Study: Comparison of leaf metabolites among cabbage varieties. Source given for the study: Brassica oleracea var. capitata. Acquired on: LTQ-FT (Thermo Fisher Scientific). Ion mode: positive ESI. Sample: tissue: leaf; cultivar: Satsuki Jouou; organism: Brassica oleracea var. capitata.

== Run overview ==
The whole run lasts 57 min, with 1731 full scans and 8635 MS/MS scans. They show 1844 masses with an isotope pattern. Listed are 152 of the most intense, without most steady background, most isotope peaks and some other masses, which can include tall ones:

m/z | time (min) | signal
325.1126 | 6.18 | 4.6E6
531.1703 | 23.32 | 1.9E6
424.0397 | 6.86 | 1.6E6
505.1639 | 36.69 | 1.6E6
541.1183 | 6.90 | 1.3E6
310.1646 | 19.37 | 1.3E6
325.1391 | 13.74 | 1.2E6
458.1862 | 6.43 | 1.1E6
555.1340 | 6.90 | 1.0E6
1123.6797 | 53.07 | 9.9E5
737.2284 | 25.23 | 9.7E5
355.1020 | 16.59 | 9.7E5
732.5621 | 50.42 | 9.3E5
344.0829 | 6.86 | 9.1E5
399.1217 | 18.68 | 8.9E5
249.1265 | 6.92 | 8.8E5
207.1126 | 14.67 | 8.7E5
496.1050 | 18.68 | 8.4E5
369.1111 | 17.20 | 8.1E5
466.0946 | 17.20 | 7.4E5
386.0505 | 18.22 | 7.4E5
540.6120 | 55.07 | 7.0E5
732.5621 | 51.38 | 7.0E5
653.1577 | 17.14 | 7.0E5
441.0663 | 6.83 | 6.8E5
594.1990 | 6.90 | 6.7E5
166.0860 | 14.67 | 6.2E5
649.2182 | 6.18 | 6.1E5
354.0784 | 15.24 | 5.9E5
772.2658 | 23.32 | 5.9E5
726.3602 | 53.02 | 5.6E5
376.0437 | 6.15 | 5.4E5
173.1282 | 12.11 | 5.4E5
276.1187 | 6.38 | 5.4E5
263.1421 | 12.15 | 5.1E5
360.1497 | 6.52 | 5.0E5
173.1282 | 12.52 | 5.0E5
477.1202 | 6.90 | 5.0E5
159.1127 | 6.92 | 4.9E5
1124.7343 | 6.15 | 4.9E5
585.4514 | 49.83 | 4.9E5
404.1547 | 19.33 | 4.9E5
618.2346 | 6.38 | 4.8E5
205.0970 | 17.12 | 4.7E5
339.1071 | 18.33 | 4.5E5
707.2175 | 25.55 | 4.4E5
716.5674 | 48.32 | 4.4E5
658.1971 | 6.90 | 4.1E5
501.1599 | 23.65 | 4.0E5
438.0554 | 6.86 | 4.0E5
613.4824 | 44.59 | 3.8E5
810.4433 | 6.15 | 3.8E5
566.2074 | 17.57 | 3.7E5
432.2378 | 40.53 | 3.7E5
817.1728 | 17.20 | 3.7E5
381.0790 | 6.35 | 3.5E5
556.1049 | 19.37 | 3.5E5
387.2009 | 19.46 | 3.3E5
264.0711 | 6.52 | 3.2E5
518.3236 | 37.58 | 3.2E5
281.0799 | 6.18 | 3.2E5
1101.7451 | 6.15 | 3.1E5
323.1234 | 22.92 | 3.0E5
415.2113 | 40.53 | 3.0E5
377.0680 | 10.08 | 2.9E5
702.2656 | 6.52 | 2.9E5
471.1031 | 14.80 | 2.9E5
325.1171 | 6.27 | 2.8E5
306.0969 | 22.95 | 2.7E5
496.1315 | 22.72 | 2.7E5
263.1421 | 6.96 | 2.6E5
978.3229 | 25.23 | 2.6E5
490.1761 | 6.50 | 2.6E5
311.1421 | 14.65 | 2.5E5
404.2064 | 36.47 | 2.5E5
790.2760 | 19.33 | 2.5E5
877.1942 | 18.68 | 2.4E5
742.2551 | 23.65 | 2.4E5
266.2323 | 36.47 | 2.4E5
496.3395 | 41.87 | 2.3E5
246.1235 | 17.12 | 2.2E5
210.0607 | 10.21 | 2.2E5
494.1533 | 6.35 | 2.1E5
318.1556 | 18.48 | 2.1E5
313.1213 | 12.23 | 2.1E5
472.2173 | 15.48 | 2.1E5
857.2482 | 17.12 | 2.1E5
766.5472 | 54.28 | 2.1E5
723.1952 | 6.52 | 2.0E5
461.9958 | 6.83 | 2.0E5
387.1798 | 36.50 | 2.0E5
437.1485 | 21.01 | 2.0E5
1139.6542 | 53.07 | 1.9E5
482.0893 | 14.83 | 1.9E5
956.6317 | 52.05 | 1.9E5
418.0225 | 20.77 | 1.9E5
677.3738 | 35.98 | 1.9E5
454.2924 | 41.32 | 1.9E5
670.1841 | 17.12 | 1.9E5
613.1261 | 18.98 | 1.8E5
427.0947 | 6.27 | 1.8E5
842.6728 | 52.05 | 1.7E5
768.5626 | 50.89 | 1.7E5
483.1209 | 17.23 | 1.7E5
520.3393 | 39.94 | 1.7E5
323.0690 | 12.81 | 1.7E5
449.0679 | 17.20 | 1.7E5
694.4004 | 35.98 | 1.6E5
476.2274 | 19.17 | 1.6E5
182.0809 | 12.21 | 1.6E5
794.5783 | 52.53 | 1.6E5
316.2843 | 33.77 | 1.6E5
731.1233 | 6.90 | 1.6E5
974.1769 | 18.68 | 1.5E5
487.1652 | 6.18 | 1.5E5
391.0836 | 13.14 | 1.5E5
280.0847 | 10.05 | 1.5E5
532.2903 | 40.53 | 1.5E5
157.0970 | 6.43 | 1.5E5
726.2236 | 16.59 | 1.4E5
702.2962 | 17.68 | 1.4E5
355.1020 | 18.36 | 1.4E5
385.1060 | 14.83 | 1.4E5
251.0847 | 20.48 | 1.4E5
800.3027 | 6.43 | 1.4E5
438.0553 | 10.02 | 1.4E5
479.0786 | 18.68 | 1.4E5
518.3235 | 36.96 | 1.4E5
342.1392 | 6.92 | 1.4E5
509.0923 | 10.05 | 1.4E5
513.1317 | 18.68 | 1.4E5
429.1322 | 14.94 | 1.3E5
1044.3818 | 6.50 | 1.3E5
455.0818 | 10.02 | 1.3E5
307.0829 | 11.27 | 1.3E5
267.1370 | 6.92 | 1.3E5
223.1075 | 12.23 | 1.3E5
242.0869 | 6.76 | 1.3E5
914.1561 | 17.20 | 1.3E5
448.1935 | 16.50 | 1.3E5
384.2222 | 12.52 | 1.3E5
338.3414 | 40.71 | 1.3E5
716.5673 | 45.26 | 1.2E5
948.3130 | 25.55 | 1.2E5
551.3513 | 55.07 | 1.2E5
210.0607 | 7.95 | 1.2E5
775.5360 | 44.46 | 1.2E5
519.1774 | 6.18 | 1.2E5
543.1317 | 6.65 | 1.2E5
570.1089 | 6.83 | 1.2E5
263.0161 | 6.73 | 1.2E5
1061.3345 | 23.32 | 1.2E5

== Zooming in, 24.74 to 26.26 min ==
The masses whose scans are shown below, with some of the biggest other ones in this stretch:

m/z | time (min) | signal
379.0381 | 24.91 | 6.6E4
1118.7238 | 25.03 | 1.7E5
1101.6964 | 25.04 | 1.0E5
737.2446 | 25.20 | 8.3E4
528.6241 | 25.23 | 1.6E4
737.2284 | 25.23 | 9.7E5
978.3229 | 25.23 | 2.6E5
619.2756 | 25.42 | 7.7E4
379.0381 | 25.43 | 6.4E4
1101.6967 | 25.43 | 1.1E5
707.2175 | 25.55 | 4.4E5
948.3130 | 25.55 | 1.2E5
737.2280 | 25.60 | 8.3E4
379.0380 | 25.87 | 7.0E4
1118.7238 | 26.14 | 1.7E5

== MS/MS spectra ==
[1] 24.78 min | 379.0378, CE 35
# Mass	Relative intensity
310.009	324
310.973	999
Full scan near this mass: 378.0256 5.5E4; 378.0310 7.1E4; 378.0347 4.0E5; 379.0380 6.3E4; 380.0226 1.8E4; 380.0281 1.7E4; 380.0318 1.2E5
Reads as inorganic or metal-containing ion. This scan alone may not settle the call.

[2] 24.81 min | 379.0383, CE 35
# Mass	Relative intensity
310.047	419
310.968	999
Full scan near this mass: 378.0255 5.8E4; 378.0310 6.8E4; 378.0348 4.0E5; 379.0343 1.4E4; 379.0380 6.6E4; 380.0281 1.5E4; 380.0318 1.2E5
Reads as inorganic or metal-containing ion. This scan alone may not settle the call.

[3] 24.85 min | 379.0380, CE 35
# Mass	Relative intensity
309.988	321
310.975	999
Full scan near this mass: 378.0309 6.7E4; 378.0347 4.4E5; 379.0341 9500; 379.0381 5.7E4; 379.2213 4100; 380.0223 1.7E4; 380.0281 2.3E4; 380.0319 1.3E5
Reads as inorganic or metal-containing ion. This scan alone may not settle the call.

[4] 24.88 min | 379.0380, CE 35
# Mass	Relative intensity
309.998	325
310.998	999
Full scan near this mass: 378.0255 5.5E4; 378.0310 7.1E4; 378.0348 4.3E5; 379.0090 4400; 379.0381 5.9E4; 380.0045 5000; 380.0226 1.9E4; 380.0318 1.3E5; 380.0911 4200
Reads as inorganic or metal-containing ion. This scan alone may not settle the call.

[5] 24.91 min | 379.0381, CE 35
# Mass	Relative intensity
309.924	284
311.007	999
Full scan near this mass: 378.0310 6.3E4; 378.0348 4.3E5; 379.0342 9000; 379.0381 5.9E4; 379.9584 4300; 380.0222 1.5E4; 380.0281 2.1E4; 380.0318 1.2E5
Reads as inorganic or metal-containing ion. This scan alone may not settle the call.

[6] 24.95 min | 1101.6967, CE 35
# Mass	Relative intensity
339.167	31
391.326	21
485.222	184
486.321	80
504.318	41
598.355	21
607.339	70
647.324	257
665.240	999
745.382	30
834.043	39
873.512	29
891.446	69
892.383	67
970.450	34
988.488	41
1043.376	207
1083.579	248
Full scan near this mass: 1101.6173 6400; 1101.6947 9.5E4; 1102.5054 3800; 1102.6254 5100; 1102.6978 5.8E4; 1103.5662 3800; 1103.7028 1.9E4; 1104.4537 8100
[M+H]+ of C60H92N8O11; a weak lead is Aureobasidin A, CCC(C)C1NC(=O)C2CCCN2C(=O)C(Cc2ccccc2)N(C)C(=O)C(Cc2ccccc2)NC(=O)C(C(C)C)N(C)C(=O)C(C(C)CC)OC(=O)C(C(C)(C)O)N(C)C(=O)C(CC(C)C)NC(=O)C(C(C)C)N(C)C1=O or something close to it. This scan alone may not settle the call.
Fragment ions: 665.240 C33H37N4O11+

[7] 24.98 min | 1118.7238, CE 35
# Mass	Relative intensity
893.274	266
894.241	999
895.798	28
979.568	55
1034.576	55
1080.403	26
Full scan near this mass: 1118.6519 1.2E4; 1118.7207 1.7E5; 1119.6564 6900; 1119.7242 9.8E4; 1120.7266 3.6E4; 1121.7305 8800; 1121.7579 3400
Tentative composition C60H96N9O11+. This ion alone may not settle the call. Much of the strong signal is not assigned to this ion.

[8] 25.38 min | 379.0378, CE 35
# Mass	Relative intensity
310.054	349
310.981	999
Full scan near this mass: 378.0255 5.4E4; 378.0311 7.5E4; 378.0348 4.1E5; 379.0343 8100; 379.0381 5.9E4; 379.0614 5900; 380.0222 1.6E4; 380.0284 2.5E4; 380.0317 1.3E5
Reads as inorganic or metal-containing ion. This scan alone may not settle the call.

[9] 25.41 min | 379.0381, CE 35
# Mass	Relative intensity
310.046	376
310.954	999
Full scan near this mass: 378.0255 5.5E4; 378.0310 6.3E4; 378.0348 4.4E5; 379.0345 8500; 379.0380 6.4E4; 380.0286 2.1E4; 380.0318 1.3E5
Reads as inorganic or metal-containing ion. This scan alone may not settle the call.

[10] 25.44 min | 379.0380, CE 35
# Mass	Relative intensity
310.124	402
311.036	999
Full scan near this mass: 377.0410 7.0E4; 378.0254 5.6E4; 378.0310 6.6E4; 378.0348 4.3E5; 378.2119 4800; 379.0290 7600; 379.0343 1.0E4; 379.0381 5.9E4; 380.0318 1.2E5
Reads as inorganic or metal-containing ion. This scan alone may not settle the call.

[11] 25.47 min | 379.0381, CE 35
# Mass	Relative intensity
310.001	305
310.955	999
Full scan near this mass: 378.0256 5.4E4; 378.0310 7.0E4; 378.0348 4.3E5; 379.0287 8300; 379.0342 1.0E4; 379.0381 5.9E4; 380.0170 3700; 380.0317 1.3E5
Reads as inorganic or metal-containing ion. This scan alone may not settle the call.

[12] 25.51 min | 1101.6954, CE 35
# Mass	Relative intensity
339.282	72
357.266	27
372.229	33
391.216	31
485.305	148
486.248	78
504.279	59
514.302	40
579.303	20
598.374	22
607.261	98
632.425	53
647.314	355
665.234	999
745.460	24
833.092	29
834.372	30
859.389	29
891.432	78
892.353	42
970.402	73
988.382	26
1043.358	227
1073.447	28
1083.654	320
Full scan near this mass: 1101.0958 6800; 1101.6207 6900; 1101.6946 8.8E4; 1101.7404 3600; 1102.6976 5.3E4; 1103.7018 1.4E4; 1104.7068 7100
[M+H]+ of C60H92N8O11; a weak lead is Aureobasidin A, CCC(C)C1NC(=O)C2CCCN2C(=O)C(Cc2ccccc2)N(C)C(=O)C(Cc2ccccc2)NC(=O)C(C(C)C)N(C)C(=O)C(C(C)CC)OC(=O)C(C(C)(C)O)N(C)C(=O)C(CC(C)C)NC(=O)C(C(C)C)N(C)C1=O or something close to it.
Fragment ions: 665.234 C30H33N8O10+

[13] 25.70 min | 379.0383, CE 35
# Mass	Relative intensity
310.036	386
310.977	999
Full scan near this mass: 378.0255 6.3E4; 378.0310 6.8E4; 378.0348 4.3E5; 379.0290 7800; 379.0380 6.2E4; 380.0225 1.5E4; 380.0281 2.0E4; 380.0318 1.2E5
Reads as inorganic or metal-containing ion. This scan alone may not settle the call.

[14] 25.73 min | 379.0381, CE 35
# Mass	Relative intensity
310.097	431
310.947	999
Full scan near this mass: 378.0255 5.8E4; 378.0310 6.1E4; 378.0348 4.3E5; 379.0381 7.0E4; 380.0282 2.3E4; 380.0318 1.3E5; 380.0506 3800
Reads as inorganic or metal-containing ion. This scan alone may not settle the call.

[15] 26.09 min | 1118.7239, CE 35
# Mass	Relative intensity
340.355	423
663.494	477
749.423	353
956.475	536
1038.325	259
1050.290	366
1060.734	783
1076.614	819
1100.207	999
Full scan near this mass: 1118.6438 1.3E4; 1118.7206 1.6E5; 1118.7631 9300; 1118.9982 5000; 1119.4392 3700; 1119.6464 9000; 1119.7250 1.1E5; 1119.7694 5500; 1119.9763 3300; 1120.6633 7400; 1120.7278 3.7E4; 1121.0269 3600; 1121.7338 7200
Tentative composition C60H96N9O11+. This ion alone may not settle the call. Much of the strong signal is not assigned to this ion.

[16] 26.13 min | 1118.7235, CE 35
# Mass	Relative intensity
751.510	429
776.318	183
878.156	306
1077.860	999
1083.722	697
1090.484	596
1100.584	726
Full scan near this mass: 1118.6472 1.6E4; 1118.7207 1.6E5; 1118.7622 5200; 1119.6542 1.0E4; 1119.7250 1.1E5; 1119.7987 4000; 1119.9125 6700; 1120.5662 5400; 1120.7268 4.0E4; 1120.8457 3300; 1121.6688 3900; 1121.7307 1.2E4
Tentative composition C60H96N9O11+. This ion alone may not settle the call. Much of the strong signal is not assigned to this ion.

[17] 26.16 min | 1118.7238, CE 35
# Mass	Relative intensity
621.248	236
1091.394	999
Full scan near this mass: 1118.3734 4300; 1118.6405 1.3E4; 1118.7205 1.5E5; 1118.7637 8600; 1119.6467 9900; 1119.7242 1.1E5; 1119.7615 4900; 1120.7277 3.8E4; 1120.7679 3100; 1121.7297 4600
Tentative composition C60H96N9O11+. This ion alone may not settle the call. Much of the strong signal is not assigned to this ion.

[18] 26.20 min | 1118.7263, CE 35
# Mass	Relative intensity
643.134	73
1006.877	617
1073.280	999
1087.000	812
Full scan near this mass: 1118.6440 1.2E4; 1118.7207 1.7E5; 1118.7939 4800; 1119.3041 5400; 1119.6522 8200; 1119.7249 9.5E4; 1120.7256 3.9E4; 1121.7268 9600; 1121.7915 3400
Tentative composition C60H96N9O11+. This ion alone may not settle the call. Much of the strong signal is not assigned to this ion.

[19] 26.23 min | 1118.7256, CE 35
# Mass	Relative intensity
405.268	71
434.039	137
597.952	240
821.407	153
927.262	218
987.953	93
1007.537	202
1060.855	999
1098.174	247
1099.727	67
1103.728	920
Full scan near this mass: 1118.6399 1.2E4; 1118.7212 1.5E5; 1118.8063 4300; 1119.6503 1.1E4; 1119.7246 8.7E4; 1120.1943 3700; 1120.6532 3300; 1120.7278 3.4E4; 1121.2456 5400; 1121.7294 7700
Tentative composition C60H96N9O11+. This ion alone may not settle the call. Much of the strong signal is not assigned to this ion.

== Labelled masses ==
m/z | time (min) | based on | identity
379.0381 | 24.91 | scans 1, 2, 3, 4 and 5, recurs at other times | probably an inorganic or metal-containing ion (perhaps background, or a peak's tail)
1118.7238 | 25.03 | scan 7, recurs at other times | tentatively C60H96N9O11+ (the spectrum may be mixed) (perhaps background, or a peak's tail)
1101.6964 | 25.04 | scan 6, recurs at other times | tentatively Aureobasidin A or an isomer, C60H92N8O11 [M+H]+ (perhaps background, or a peak's tail)
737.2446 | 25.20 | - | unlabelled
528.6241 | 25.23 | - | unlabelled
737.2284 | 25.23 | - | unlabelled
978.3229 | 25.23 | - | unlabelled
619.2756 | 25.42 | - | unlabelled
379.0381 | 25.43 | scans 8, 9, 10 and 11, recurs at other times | probably an inorganic or metal-containing ion (perhaps background, or a peak's tail)
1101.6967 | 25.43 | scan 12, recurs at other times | tentatively Aureobasidin A or an isomer, C60H92N8O11 [M+H]+ (perhaps background, or a peak's tail)
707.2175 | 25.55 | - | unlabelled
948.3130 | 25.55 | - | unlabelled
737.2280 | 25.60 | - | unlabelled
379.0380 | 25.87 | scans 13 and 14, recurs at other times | probably an inorganic or metal-containing ion (perhaps background, or a peak's tail)
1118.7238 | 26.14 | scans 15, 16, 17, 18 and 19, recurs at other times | tentatively C60H96N9O11+ (the spectrum may be mixed) (perhaps background, or a peak's tail)